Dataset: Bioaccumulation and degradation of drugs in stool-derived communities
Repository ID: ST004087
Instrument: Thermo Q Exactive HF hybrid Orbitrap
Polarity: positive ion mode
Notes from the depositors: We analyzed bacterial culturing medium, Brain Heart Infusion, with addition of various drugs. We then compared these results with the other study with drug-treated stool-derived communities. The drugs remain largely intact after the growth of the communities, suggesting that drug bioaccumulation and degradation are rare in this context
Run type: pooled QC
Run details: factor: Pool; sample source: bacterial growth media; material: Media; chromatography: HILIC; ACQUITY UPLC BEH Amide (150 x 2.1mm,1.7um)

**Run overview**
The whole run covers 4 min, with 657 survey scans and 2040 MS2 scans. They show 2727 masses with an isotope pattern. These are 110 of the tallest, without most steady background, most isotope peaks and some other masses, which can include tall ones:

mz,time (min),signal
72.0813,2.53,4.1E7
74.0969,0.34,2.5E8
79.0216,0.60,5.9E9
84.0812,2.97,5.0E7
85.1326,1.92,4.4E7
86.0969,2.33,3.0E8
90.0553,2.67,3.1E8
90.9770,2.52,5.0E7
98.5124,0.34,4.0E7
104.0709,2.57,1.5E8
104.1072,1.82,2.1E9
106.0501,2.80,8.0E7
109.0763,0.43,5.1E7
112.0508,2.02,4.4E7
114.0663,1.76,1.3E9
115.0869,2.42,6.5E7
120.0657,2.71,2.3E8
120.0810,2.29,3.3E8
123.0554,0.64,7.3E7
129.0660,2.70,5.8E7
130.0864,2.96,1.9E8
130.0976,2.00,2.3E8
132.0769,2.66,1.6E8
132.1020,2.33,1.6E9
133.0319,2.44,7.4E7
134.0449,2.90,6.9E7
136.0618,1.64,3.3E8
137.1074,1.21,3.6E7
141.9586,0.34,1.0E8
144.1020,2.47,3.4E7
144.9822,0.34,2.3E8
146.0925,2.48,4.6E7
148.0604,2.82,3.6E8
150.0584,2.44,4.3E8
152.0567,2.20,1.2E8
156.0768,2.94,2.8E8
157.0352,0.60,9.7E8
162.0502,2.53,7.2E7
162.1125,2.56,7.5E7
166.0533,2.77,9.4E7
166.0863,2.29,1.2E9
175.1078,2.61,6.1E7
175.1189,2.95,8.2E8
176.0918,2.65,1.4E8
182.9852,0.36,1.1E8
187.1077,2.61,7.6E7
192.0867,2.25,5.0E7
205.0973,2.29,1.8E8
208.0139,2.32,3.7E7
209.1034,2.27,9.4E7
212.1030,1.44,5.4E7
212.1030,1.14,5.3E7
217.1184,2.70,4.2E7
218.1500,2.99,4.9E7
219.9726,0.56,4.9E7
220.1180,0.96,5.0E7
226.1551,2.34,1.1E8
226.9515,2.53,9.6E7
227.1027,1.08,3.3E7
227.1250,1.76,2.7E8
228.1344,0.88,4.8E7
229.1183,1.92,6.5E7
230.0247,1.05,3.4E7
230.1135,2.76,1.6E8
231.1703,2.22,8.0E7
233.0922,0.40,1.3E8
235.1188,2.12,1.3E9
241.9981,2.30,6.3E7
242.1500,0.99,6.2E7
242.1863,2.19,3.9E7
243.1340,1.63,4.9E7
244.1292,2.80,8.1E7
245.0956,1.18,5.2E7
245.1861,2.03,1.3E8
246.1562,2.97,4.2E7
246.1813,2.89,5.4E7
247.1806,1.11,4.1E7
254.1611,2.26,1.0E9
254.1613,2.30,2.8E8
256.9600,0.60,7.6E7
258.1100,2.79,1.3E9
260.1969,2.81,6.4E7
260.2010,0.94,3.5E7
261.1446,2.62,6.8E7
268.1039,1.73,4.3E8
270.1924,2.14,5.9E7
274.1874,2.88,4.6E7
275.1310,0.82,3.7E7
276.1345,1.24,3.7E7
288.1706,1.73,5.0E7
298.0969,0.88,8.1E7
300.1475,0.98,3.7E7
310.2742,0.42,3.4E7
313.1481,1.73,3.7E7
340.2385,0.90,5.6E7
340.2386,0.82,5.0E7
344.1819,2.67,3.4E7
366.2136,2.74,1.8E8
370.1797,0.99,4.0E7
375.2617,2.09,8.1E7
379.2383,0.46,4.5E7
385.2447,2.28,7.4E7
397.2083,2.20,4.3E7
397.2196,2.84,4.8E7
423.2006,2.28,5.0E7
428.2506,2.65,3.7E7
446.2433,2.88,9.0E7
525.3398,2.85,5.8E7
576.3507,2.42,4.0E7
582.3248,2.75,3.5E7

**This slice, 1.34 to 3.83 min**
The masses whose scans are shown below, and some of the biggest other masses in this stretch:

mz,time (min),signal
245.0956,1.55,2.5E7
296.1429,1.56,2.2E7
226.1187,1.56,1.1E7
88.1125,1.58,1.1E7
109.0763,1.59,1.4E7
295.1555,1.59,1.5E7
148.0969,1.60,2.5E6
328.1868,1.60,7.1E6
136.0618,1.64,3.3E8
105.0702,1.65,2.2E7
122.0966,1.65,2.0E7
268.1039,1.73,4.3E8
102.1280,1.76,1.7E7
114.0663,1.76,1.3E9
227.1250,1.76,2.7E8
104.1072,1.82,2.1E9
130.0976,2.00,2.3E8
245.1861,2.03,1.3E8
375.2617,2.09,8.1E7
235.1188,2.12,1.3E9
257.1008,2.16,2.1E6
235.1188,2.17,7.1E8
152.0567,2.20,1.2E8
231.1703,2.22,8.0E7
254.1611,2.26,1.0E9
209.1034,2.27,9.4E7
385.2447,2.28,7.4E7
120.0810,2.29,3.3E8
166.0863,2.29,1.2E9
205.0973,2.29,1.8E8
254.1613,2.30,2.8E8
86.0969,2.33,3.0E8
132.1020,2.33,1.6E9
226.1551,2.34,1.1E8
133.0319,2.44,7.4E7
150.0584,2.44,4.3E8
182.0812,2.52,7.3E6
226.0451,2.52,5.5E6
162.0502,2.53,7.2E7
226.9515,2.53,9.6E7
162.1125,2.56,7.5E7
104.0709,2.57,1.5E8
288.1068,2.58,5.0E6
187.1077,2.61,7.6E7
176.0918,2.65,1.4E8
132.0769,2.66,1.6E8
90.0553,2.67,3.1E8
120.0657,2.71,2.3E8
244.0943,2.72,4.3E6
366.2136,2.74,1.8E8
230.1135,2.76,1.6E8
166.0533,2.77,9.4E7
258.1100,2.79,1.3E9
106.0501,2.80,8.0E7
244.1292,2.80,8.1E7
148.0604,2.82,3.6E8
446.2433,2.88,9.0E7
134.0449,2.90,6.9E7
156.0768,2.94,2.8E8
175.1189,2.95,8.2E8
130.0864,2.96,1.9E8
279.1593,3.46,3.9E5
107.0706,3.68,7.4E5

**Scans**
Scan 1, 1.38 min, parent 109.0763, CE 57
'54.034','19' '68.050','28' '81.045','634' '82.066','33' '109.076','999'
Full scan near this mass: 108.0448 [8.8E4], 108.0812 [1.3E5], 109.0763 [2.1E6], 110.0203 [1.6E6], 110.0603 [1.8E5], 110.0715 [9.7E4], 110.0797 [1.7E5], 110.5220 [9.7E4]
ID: Composition C6H9N2+; not identified further.
Peak formulas, by exact mass: 109.076 precursor; 82.066 C5H8N+ loss of HCN; 81.045 C4H5N2+ loss of C2H4; 68.050 C4H6N+ loss of C2H3N

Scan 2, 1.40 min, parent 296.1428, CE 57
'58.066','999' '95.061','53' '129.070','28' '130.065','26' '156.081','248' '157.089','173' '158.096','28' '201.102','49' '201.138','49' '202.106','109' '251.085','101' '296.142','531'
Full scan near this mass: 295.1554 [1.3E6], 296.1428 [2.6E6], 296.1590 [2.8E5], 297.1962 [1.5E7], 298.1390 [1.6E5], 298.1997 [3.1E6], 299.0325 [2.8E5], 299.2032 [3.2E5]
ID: C14H21N3O2S, seen as [M+H]+. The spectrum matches sumatriptan, CNS(=O)(=O)Cc1ccc2[nH]cc(CCN(C)C)c2c1 (MSI level 2). Stereochemistry is not determined. Compound class: Organoheterocyclic compounds > Indoles and derivatives.
Peak formulas, by exact mass: 296.142 precursor; 251.085 C12H15N2O2S+ loss of C2H7N; 157.089 C11H11N+•; 156.081 C11H10N+; 130.065 C9H8N+ indolylmethyl (quinolinium); 129.070 C10H9+; 58.066 C3H8N+ dimethyliminium

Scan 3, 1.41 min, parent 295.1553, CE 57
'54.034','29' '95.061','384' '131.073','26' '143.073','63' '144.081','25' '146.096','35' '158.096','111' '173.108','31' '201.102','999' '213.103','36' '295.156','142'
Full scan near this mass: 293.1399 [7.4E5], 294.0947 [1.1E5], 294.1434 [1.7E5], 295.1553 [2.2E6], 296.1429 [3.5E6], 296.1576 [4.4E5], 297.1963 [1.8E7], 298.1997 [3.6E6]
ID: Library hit: alosetron; C17H18N4O; [M+H]+; Cc1[nH]cnc1CN1CCc2c(c3ccccc3n2C)C1=O. Regioisomers cannot be ruled out by MS2.
Peak formulas, by exact mass: 295.156 precursor; 213.103 C13H13N2O+ from *CN1CCc2c(c3ccccc3n2C)C1=O; 201.102 C12H13N2O+ from *N1CCc2c(c3ccccc3n2C)C1=O; 173.108 C11H13N2+; 158.096 C11H12N+; 146.096 C10H12N+; 144.081 C10H10N+; 95.061 C5H7N2+ from *Cc1nc[nH]c1C; 54.034 C3H4N+

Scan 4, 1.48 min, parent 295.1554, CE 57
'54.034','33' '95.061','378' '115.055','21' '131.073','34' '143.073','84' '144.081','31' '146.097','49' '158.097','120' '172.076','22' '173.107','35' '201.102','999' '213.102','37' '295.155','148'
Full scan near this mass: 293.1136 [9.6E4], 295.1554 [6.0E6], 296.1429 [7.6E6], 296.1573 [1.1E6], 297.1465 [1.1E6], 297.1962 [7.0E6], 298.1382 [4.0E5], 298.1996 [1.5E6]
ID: Level 2: alosetron | C17H18N4O | [M+H]+ | O=C1c2c(n(C)c3ccccc23)CCN1Cc1nc[nH]c1C. (Organoheterocyclic compounds > Indoles and derivatives).
Peak formulas, by exact mass: 295.155 precursor; 213.102 C13H13N2O+ from *CN1CCc2c(c3ccccc3n2C)C1=O; 201.102 C12H13N2O+ from *N1CCc2c(c3ccccc3n2C)C1=O; 173.107 C11H13N2+; 172.076 C11H10NO+; 158.097 C11H12N+; 146.097 C10H12N+; 144.081 C10H10N+; 95.061 C5H7N2+ from *Cc1nc[nH]c1C; 54.034 C3H4N+

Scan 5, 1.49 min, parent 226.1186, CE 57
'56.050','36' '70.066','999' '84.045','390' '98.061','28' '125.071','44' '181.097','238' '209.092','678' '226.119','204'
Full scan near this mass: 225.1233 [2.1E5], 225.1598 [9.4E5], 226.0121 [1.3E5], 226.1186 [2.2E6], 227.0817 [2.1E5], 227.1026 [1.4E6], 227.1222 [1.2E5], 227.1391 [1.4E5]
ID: C10H16N3O3+; most likely C10H15N3O3 as [M+H]+. No structure assigned.
Chance of each structure for C10H15N3O3 [M+H]+: NC(=O)CCC1NC(=O)C2CCCN2C1=O (in silico), p=0.20; NC(=O)C1CCC(=O)N2CCCC2C(=O)N1, p=0.04; NC(=O)C1CCCN1C(=O)C1CCC(=O)N1, p=0.03; not listed, p=0.73
Peak formulas, by exact mass: 226.119 precursor; 209.092 C10H13N2O3+ loss of NH3; 181.097 C9H13N2O2+ loss of CH3NO; 125.071 C6H9N2O+; 84.045 C4H6NO+; 70.066 C4H8N+

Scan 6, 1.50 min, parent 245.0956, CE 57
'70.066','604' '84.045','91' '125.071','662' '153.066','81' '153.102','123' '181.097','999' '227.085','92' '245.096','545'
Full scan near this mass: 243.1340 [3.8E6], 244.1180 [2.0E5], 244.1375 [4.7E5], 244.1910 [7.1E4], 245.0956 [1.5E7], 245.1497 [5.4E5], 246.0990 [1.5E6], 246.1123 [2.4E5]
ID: Composition C10H17N2O3S+; not identified further.
Peak formulas, by exact mass: 245.096 precursor; 227.085 C10H15N2O2S+ loss of H2O; 181.097 C9H13N2O2+ loss of CH4OS; 153.102 C8H13N2O+ loss of C2H4O2S; 153.066 C7H9N2O2+ loss of C3H8OS; 125.071 C6H9N2O+; 84.045 C4H6NO+; 70.066 C4H8N+

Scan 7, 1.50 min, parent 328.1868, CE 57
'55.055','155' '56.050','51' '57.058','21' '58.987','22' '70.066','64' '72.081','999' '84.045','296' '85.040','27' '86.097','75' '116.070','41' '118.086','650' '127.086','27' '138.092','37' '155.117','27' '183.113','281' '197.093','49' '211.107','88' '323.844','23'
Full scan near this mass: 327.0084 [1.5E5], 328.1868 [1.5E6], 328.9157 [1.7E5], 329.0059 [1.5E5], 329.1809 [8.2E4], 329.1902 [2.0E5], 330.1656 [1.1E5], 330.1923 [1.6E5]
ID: C15H26N3O5+; most likely C15H25N3O5 as [M+H]+. No structure assigned.
Chance of each structure: CC(C)C(NC(=O)C(NC(=O)C1CCC(=O)N1)C(C)C)C(=O)O as [M+H]+ (in silico), p=0.19; Glu-Val-Val, CC(C)C(NC(=O)C(NC(=O)C(N)CCC(=O)O)C(C)C)C(=O)O as [M+H-H2O]+, p=0.11; not listed, p=0.70
Peak formulas, by exact mass: 211.107 C10H15N2O3+; 197.093 C9H13N2O3+; 183.113 C9H15N2O2+; 118.086 C5H12NO2+; 116.070 C5H10NO2+; 86.097 C5H12N+; 84.045 C4H6NO+; 72.081 C4H10N+; 70.066 C4H8N+; 56.050 C3H6N+; 55.055 C4H7+

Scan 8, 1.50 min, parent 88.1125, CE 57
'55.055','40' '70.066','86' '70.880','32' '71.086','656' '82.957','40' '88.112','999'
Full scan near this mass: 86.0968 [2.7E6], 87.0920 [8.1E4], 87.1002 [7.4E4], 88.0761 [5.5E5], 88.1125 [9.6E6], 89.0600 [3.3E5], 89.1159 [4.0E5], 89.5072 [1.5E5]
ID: Composition C5H14N+; not identified further. Likely class: Organonitrogen compounds.
Peak formulas, by exact mass: 88.112 precursor; 71.086 C5H11+ loss of NH3

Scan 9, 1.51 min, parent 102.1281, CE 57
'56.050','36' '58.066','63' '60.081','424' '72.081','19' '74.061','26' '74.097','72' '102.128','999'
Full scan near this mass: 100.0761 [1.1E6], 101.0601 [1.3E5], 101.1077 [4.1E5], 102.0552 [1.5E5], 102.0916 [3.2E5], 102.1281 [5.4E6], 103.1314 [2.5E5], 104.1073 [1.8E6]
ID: Composition C6H16N+; not identified further. Likely class: Organonitrogen compounds.
Peak formulas, by exact mass: 102.128 precursor; 74.097 C4H12N+ loss of C2H4; 72.081 C4H10N+ loss of C2H6; 60.081 C3H10N+ loss of C3H6; 58.066 C3H8N+ loss of C3H8

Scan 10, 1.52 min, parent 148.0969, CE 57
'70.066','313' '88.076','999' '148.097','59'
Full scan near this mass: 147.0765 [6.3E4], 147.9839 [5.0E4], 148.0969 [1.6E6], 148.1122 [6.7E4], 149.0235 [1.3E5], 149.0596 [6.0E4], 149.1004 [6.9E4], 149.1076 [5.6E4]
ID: Composition C6H14NO3+; not identified further. Likely class: Carboxylic acids and derivatives.
Peak formulas, by exact mass: 148.097 precursor; 88.076 C4H10NO+ loss of C2H4O2; 70.066 C4H8N+ loss of C2H6O3

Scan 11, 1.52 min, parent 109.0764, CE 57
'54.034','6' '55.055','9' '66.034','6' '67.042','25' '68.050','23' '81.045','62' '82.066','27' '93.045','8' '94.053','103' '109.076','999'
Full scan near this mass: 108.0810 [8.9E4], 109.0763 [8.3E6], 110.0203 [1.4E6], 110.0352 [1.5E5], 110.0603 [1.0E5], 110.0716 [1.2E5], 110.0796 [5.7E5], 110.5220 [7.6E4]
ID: Composition C6H9N2+; not identified further.
Peak formulas, by exact mass: 109.076 precursor; 94.053 C5H6N2+•; 93.045 C5H5N2+ loss of CH4; 82.066 C5H8N+ loss of HCN; 81.045 C4H5N2+ loss of C2H4; 68.050 C4H6N+ loss of C2H3N; 66.034 C4H4N+ loss of C2H5N; 55.055 C4H7+ loss of C2H2N2; 54.034 C3H4N+ loss of C3H5N

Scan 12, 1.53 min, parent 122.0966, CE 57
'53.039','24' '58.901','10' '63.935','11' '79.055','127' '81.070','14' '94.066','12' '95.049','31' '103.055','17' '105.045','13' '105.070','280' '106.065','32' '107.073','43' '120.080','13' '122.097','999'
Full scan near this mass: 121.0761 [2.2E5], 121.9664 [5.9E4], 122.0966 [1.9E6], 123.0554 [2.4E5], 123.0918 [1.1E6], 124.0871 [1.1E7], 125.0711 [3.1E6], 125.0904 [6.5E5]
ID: C8H12N+; most likely C8H11N as [M+H]+. No structure assigned.
Chance of each structure for C8H11N [M+H]+: Phenethylamine, NCCc1ccccc1, p=0.15; 2,6-Xylidine, Cc1cccc(C)c1N, p=0.06; not listed, p=0.79
Peak formulas, by exact mass: 122.097 precursor; 106.065 C7H8N+ loss of CH4; 105.070 C8H9+ loss of NH3; 94.066 C6H8N+ loss of C2H4; 81.070 C6H9+ loss of C2H3N; 79.055 C6H7+ loss of C2H5N; 53.039 C4H5+ loss of C4H7N

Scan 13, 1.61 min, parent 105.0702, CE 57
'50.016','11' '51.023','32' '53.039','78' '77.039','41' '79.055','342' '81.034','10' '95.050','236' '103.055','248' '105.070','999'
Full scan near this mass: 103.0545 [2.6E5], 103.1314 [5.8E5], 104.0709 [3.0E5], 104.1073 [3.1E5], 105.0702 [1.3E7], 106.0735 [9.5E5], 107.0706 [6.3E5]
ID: Elutes with scan 12, and together they fit one molecule, C8H11N, as [M+H]+ there and [M+H-NH3]+ here. That would make the ion C8H9+.

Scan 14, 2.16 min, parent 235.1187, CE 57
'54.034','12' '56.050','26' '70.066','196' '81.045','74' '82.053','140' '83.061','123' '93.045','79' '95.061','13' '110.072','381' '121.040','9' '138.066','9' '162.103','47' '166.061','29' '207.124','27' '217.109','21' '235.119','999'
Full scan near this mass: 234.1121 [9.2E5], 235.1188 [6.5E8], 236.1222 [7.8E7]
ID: Level 2: Cyclo(his-pro) | C11H14N4O2 | [M+H]+ | O=C1NC(Cc2cnc[nH]2)C(=O)N2CCCC12.
Peak formulas, by exact mass: 235.119 precursor; 217.109 C11H13N4O+ loss of H2O; 207.124 C10H15N4O+ loss of CO; 166.061 C7H8N3O2+ loss of C4H7N; 162.103 C9H12N3+ loss of C2H3NO2; 138.066 C6H8N3O+ loss of C5H7NO; 121.040 C6H5N2O+; 110.072 C5H8N3+ histidine immonium; 95.061 C5H7N2+; 93.045 C5H5N2+; 83.061 C4H7N2+ from *Cc1cnc[nH]1; 81.045 C4H5N2+ from *Cc1cnc[nH]1; 70.066 C4H8N+ pyrrolinium (proline/pyrrolidine immonium); 56.050 C3H6N+; 54.034 C3H4N+

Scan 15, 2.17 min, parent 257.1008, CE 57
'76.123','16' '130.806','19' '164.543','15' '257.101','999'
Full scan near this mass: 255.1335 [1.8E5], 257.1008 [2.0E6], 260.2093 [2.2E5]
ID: Elutes with scan 14, and together they fit one molecule, C11H14N4O2, as [M+H]+ there and [M+Na]+ here. So this ion is probably C11H14N4NaO2+.

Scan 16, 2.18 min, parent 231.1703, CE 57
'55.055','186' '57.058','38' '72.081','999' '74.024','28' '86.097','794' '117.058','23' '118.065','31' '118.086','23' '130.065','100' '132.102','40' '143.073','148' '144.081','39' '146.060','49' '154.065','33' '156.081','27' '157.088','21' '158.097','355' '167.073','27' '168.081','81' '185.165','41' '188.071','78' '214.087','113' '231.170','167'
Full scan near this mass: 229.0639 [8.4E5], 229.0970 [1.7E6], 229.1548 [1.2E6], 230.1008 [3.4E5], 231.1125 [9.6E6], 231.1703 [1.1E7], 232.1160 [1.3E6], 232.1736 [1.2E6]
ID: C11H23N2O3+; most likely C11H22N2O3 as [M+H]+. No structure assigned. Likely class: Carboxylic acids and derivatives.
Chance of each structure for C11H22N2O3 [M+H]+: Valylleucine, CC(C)CC(NC(=O)C(N)C(C)C)C(=O)O, p=0.20; ValylIsoleucine, CCC(C)C(NC(=O)C(N)C(C)C)C(=O)O, p=0.08; 2-(5-aminopentanoylamino)-4-methylpentanoic acid, CC(C)CC(NC(=O)CCCCN)C(=O)O, p=0.05; not listed, p=0.67
Peak formulas, by exact mass: 231.170 precursor; 185.165 C10H21N2O+ loss of CH2O2; 86.097 C5H12N+; 72.081 C4H10N+; 55.055 C4H7+

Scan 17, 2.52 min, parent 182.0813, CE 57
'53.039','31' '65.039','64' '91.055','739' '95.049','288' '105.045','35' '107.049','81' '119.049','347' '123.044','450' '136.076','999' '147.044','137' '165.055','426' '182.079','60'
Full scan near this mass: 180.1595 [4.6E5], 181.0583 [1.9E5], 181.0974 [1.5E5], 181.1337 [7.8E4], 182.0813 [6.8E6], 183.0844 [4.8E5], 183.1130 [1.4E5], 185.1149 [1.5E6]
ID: Putatively Tyrosine (C9H11NO3, [M+H]+): C(N)(Cc1ccc(O)cc1)C(=O)O A positional isomer or stereoisomer could give the same spectrum. Class: Carboxylic acids and derivatives.
Peak formulas, by exact mass: 165.055 C9H9O3+ loss of NH3; 147.044 C9H7O2+ loss of H2O + NH3; 136.076 C8H10NO+ loss of CH2O2; 123.044 C7H7O2+ loss of C2H5NO; 119.049 C8H7O+ loss of CH5NO2; 107.049 C7H7O+ loss of C2H5NO2; 95.049 C6H7O+ loss of C3H5NO2; 91.055 C7H7+ loss of C2H5NO3; 65.039 C5H5+

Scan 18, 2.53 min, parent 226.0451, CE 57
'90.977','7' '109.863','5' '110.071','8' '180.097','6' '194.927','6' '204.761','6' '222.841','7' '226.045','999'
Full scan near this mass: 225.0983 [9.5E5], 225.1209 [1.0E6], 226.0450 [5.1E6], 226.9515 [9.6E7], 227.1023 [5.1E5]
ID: Appears at about the same time as scan 17, and the two masses fit one molecule, C9H11NO3, as [M+H]+ there and [M+2Na-H]+ here. From this scan alone: Reads as inorganic or metal-containing ion.

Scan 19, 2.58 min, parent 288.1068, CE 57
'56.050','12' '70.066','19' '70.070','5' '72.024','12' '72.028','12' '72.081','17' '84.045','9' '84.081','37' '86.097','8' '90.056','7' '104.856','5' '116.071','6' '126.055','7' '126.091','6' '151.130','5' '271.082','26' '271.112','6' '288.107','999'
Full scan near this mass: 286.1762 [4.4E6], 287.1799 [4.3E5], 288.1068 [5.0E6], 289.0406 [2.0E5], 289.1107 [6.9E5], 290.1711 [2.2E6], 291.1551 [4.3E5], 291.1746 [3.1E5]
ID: C11H15N5NaO3+; most likely C11H15N5O3 as [M+Na]+. No structure assigned. Likely class: Carboxylic acids and derivatives. Another ion of the same compound would help confirm this.
Peak formulas, by exact mass: 288.107 precursor; 126.091 C7H12NO+; 126.055 C6H8NO2+; 116.071 C5H10NO2+; 90.056 C3H8NO2+; 86.097 C5H12N+; 84.081 C5H10N+; 84.045 C4H6NO+; 72.081 C4H10N+; 70.066 C4H8N+; 56.050 C3H6N+

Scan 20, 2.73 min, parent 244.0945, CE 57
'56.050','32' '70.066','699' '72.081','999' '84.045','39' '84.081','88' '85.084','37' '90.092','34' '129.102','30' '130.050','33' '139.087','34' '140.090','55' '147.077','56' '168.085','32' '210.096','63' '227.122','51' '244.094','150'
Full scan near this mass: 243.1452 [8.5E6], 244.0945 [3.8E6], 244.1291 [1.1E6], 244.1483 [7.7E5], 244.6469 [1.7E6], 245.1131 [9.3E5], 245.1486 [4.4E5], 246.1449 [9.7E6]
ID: Best ion formula, uncertain: C10H10N7O+. Possibly formed in the source.

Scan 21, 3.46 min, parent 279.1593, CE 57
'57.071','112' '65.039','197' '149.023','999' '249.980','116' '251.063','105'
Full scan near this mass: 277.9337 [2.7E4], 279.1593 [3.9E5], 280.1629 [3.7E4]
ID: Tentatively O=C1CCC2(CC1)OOC1(O2)C2CC3CC(C2)CC1C3 or a related isomer (C16H22O4, [M+H]+).
Chance of each structure for C16H22O4 [M+H]+: O=C1CCC2(CC1)OOC1(O2)C2CC3CC(C2)CC1C3, p=0.35; Dibutyl phthalate, CCCCOC(=O)c1ccccc1C(=O)OCCCC, p=0.30; Diisobutyl phthalate, CC(C)COC(=O)c1ccccc1C(=O)OCC(C)C, p=0.11; not listed, p=0.24
Peak formulas, by exact mass: 149.023 C8H5O3+; 65.039 C5H5+; 57.071 C4H9+

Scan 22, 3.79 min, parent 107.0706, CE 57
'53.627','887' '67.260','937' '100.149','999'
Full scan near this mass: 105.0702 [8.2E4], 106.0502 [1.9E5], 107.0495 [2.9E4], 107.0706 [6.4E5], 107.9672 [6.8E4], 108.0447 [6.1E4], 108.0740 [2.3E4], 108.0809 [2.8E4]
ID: Best ion formula, uncertain: C4H11O3+. Possibly formed in the source. Much of the strong signal is not assigned to this ion.

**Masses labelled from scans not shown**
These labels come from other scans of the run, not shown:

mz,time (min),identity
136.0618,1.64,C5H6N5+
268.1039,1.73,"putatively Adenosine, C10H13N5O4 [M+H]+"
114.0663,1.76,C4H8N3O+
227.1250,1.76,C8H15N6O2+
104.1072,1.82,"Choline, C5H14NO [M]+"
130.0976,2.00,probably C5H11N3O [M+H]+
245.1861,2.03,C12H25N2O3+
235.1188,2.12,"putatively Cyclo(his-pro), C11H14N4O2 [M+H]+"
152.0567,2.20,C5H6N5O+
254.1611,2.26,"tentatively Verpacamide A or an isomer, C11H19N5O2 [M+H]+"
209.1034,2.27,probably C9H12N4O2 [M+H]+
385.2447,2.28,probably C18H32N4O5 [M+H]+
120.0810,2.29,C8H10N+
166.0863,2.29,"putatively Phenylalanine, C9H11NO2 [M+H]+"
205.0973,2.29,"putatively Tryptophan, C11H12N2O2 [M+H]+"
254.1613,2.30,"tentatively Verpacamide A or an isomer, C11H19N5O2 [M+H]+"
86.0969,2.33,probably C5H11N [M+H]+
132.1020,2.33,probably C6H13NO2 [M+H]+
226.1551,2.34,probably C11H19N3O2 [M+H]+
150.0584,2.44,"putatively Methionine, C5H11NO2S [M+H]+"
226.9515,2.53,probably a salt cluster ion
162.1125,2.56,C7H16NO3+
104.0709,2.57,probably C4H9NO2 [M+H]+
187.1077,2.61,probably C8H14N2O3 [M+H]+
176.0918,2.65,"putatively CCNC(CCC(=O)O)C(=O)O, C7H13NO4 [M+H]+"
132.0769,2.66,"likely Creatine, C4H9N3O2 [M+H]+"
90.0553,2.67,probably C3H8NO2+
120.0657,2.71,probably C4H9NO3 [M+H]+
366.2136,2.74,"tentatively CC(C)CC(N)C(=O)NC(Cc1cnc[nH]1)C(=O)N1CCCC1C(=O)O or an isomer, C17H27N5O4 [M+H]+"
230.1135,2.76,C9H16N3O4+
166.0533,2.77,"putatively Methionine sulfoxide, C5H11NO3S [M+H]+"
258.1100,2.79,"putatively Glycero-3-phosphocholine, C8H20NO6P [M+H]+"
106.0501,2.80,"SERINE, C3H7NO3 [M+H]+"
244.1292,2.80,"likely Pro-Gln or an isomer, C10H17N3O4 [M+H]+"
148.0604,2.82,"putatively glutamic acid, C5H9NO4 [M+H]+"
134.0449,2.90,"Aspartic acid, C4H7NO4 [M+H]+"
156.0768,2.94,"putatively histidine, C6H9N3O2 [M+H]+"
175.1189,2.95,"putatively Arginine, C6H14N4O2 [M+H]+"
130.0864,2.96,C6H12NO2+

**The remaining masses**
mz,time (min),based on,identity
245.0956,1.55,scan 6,C10H17N2O3S+
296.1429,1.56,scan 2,"putatively sumatriptan, C14H21N3O2S [M+H]+"
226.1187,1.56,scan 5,probably C10H15N3O3 [M+H]+
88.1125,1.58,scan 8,C5H14N+
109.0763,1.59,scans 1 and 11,C6H9N2+
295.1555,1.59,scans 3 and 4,"putatively alosetron, C17H18N4O [M+H]+"
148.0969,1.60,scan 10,C6H14NO3+
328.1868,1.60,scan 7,probably C15H25N3O5 [M+H]+
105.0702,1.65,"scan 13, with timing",probably [M+H-NH3]+ of the molecule that gives 122.0966 (C8H11N)
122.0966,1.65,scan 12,probably C8H11N [M+H]+
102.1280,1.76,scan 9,C6H16N+
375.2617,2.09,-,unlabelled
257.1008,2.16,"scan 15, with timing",probably [M+Na]+ of the molecule that gives 235.1188 (putatively Cyclo(his-pro))
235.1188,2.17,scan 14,"putatively Cyclo(his-pro), C11H14N4O2 [M+H]+"
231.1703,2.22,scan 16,probably C11H22N2O3 [M+H]+
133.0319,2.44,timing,probably [M+H-NH3]+ of the molecule that gives 150.0584 (putatively Methionine)
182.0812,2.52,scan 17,"putatively Tyrosine, C9H11NO3 [M+H]+"
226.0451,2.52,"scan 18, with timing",probably [M+2Na-H]+ of the molecule that gives 182.0812 (putatively Tyrosine)
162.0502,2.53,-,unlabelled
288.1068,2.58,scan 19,probably C11H15N5O3 [M+Na]+
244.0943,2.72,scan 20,tentatively C10H10N7O+
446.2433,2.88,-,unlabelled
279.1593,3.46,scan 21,"tentatively O=C1CCC2(CC1)OOC1(O2)C2CC3CC(C2)CC1C3 or an isomer, C16H22O4 [M+H]+"
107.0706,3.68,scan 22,tentatively C4H11O3+ (the spectrum may be mixed)

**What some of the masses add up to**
- At 1.65 min, 2 masses probably come from one molecule, C8H11N: 122.0966 [M+H]+ and 105.0702 [M+H-NH3]+.
- At 2.17 min, 2 masses probably come from one molecule, putatively Cyclo(his-pro) (C11H14N4O2): 235.1188 [M+H]+ and 257.1008 [M+Na]+.
- At 2.44 min, 2 masses probably come from one molecule, putatively Methionine (C5H11NO2S): 150.0584 [M+H]+ and 133.0319 [M+H-NH3]+.
- At 2.52 min, 2 masses probably come from one molecule, putatively Tyrosine (C9H11NO3): 182.0812 [M+H]+ and 226.0451 [M+2Na-H]+.